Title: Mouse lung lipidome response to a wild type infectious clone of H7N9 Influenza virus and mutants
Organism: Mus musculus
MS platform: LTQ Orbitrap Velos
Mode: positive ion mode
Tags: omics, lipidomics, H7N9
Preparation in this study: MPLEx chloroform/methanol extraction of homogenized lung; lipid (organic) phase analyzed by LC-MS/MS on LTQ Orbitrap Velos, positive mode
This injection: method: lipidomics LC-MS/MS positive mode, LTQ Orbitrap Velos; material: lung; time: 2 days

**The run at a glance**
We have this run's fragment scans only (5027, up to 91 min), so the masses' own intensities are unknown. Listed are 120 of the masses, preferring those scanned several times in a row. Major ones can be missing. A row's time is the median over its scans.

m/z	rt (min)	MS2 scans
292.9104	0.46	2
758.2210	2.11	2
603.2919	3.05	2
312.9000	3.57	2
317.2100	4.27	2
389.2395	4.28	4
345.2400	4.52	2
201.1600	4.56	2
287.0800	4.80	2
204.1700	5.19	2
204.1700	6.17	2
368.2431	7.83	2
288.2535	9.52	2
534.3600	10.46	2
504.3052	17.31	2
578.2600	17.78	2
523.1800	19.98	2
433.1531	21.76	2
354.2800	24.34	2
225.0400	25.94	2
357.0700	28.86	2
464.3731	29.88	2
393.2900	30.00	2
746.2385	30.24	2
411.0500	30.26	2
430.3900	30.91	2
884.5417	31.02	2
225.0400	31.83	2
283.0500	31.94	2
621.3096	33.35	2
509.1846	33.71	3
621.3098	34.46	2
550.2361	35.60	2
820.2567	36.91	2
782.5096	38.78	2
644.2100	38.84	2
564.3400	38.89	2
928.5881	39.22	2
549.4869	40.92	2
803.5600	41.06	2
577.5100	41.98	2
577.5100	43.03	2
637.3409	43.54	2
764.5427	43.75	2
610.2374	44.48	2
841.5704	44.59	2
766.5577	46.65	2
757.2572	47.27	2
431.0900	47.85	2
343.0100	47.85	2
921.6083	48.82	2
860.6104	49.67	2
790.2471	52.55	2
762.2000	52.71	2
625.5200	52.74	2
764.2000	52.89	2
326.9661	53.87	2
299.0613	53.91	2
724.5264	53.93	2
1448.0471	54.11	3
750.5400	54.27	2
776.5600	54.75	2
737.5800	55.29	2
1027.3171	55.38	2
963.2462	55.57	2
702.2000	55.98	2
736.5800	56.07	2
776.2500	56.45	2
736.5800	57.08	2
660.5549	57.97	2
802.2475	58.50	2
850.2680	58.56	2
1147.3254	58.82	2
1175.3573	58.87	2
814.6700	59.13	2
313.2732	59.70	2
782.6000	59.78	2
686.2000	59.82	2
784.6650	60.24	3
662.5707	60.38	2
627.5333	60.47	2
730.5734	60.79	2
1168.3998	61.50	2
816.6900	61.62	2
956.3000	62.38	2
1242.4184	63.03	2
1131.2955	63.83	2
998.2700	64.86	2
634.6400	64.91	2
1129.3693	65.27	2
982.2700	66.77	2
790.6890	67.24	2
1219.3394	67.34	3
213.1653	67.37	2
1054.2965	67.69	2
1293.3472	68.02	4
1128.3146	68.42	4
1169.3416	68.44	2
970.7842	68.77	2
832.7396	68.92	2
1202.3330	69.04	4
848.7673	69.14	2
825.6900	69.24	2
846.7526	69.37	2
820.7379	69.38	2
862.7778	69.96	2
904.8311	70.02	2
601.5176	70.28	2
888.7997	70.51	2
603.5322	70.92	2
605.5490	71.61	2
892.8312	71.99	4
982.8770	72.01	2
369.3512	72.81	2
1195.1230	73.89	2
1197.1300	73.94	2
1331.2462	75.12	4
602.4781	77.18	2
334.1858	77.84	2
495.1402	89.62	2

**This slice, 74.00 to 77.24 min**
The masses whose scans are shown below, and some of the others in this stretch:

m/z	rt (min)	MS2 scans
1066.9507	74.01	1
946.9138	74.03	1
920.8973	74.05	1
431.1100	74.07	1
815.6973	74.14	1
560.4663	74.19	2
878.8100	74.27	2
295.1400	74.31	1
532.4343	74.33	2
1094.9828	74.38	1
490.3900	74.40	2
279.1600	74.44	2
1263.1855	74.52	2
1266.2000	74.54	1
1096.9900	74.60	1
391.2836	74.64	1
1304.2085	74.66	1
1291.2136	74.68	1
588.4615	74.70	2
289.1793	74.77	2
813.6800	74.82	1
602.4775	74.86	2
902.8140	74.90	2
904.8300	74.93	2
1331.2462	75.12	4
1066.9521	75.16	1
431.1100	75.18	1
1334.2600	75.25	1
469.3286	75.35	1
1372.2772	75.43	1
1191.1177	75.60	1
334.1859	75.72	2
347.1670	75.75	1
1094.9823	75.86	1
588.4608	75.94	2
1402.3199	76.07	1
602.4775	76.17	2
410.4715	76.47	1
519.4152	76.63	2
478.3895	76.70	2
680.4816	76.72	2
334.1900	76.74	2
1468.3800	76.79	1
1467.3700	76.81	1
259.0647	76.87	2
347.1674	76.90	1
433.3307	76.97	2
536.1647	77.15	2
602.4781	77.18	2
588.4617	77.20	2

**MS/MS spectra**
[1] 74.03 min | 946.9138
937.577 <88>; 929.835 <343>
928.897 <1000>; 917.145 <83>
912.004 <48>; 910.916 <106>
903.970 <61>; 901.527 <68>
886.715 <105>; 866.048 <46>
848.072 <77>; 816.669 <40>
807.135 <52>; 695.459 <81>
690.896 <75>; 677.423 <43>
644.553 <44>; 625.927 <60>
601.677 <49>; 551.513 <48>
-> Ion formula probably C61H120NO5+.

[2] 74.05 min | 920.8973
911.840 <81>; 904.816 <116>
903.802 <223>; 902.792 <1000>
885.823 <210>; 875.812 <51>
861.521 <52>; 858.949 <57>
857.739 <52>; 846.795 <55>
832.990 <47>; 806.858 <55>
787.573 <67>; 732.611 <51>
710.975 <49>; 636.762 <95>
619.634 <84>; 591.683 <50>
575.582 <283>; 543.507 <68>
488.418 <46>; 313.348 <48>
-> Ion formula probably C59H118NO5+. A better scan would help confirm this.

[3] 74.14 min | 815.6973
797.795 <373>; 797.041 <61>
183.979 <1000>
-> Ion formula C47H96N2O6P+; adduct and structure open.

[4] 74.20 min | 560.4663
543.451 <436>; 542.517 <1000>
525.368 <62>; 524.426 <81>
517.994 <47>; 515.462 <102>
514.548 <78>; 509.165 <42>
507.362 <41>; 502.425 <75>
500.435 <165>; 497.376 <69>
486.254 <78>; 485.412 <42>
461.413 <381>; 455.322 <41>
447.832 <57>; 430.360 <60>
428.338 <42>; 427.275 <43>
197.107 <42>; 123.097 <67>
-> Ion formula C35H62NO4+; adduct and structure open. A better scan would help confirm this. Some main peaks are unassigned, so the spectrum may be mixed.

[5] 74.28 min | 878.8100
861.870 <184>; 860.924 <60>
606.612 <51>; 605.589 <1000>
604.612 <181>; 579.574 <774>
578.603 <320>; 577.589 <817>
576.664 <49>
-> Ion formula probably C55H106NO6+.

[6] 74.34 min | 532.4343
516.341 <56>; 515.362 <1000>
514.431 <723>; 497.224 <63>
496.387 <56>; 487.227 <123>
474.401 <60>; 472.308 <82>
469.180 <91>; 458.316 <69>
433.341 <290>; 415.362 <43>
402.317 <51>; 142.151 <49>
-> Ion formula probably C33H58NO4+.

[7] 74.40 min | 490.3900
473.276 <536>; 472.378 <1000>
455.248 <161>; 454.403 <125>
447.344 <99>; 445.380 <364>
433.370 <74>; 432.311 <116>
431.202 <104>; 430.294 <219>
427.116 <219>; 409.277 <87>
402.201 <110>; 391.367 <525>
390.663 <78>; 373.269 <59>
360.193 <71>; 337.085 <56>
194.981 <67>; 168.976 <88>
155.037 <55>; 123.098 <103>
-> Ion formula probably C30H52NO4+. A better scan would help confirm this.

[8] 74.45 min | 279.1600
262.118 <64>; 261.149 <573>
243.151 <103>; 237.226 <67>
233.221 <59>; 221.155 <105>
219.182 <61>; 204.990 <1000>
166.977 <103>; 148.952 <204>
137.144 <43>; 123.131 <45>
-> Neutral losses: H2O to 261.149. Ion formula probably C16H23O4+. A better scan would help confirm this. Some main peaks are unassigned, so the spectrum may be mixed.

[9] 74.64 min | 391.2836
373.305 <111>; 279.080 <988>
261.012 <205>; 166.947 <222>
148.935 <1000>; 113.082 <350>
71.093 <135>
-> Ion formula probably C24H39O4+. A better scan would help confirm this. Some main peaks are unassigned, so the spectrum may be mixed.

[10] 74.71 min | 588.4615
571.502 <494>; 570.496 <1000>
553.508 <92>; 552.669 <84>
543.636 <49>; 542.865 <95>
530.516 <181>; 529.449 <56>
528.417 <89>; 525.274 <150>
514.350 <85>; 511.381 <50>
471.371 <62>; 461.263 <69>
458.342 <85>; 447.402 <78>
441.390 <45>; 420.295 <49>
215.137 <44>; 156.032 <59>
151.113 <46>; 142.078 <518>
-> Ion formula probably C36H62NO5+. A better scan would help confirm this.

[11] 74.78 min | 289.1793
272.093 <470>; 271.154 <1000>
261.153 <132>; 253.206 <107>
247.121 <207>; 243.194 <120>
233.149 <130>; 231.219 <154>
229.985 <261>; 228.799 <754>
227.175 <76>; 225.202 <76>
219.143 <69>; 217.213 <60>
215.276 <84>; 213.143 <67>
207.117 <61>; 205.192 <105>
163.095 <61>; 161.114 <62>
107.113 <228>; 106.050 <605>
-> No confident formula. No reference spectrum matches.

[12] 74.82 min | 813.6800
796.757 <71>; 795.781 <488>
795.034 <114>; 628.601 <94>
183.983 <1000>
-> Ion formula probably C47H94N2O6P+. A better scan would help confirm this. Some main peaks are unassigned, so the spectrum may be mixed.

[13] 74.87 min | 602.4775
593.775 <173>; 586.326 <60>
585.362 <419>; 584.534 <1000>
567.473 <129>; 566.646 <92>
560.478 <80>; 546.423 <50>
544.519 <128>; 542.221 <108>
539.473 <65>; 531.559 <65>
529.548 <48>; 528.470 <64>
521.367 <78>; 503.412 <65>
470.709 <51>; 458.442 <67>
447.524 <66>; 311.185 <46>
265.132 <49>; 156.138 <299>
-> Ion formula probably C37H64NO5+. A better scan would help confirm this.

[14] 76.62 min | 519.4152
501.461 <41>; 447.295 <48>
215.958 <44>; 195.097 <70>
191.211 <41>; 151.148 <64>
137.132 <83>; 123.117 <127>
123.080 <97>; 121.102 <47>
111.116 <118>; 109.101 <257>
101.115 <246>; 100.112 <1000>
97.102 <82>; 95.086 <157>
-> Ranked ion formulas (unconfirmed): C31H55N2O4+ 0.62. Top candidate: [M+H]+ of C31H54N2O4. Assuming C31H55N2O4+: fragments: 123.117 C9H15+, 123.080 C8H11O+, 111.116 C8H15+, 109.101 C8H13+, 100.112 C6H14N+, 95.086 C7H11+. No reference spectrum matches.

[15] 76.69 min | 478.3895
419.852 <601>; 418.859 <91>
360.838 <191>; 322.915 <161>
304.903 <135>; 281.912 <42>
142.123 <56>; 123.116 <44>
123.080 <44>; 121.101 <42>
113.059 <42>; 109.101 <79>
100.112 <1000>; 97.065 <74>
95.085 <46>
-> Low-mass fragments fit 142.123 C8H16NO+, 109.101 C8H13+, 100.112 C6H14N+, 97.065 C6H9O+. No confident formula. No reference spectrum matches.

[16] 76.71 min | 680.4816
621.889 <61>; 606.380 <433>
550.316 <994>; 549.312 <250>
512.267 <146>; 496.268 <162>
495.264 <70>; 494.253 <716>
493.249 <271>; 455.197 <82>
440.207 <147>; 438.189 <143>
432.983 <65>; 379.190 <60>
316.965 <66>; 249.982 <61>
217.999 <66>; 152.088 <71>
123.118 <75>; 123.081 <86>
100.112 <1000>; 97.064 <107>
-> Low-mass fragments fit 123.118 C9H15+, 123.081 C8H11O+, 100.112 C6H14N+. No confident formula. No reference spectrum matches.

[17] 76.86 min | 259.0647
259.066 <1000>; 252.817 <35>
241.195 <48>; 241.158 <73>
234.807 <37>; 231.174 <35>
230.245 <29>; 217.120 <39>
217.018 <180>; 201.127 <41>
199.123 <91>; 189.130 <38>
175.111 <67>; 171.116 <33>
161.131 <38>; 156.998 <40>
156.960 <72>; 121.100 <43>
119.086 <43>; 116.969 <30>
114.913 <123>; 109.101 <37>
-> Neutral losses: C3H6 to 217.018. Low-mass fragments fit 119.086 C9H11+, 109.101 C8H13+. No confident formula. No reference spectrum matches.

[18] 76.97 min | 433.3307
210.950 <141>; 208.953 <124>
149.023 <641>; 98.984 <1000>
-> Ion formula probably C27H45O4+. Some main peaks are unassigned, so the spectrum may be mixed.

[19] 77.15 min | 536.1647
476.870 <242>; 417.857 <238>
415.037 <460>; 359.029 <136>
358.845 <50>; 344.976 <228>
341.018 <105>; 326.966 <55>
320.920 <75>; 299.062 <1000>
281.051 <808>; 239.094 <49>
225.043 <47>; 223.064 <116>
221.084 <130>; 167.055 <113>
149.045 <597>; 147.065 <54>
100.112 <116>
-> Low-mass fragments fit 147.065 C6H11O4+, 100.112 C6H14N+. No confident formula. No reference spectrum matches.

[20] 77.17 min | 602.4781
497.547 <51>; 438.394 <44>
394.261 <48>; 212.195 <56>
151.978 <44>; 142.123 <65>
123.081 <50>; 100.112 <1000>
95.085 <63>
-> Ion formula probably C37H64NO5+. A better scan would help confirm this. Estimated probability 0.60.

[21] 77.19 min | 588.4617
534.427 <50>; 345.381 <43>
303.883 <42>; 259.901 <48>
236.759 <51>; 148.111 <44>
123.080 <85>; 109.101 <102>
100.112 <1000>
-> Ion formula probably C36H62NO5+. A better scan would help confirm this. Estimated probability 0.74.

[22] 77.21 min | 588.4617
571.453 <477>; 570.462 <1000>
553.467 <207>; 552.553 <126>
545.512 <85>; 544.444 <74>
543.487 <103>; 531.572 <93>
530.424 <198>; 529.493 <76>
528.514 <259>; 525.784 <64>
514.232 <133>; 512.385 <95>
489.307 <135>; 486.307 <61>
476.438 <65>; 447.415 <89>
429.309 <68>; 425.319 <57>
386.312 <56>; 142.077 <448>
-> Ion formula probably C36H62NO5+. A better scan would help confirm this.

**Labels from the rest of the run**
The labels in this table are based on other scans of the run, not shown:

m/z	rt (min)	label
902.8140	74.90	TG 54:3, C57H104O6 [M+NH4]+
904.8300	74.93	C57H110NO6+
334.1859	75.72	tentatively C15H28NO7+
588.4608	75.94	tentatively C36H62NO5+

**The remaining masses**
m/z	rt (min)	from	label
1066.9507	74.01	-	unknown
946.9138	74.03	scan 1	tentatively C61H120NO5+
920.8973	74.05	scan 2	tentatively C59H118NO5+
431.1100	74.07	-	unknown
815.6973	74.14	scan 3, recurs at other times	probably C47H96N2O6P+ (perhaps background, or a peak's tail)
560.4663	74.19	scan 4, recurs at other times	probably C35H62NO4+ (the spectrum may be mixed) (perhaps background, or a peak's tail)
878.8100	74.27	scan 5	perhaps an isotope peak of C55H106NO6+
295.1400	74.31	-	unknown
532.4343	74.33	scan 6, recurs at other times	tentatively C33H58NO4+ (perhaps background, or a peak's tail)
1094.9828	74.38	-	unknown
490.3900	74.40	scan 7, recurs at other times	tentatively C30H52NO4+ (perhaps background, or a peak's tail)
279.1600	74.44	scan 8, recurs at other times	tentatively C16H23O4+ (the spectrum may be mixed) (perhaps background, or a peak's tail)
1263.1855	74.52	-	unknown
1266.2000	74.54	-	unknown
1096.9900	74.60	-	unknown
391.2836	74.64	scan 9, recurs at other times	tentatively C24H39O4+ (the spectrum may be mixed) (perhaps background, or a peak's tail)
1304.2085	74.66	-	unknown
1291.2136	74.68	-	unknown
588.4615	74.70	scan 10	tentatively C36H62NO5+
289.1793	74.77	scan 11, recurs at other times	unknown (perhaps background, or a peak's tail)
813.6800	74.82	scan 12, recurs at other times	tentatively C47H94N2O6P+ (the spectrum may be mixed) (perhaps background, or a peak's tail)
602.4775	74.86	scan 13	tentatively C37H64NO5+
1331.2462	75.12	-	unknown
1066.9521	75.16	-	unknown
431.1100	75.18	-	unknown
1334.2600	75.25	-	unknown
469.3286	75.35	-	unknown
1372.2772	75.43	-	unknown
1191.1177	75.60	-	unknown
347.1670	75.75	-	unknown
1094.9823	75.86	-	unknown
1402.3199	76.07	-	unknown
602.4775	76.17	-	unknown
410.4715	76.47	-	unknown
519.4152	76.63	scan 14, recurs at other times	unknown (perhaps background, or a peak's tail)
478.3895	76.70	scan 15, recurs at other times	unknown (perhaps background, or a peak's tail)
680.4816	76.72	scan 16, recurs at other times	unknown (perhaps background, or a peak's tail)
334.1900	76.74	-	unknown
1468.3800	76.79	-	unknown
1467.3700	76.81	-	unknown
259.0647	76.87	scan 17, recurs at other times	unknown (perhaps background, or a peak's tail)
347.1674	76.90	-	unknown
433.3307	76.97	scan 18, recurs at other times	tentatively C27H45O4+ (the spectrum may be mixed) (perhaps background, or a peak's tail)
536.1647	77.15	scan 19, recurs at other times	unknown (perhaps background, or a peak's tail)
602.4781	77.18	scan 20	tentatively C37H64NO5+
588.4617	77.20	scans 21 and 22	tentatively C36H62NO5+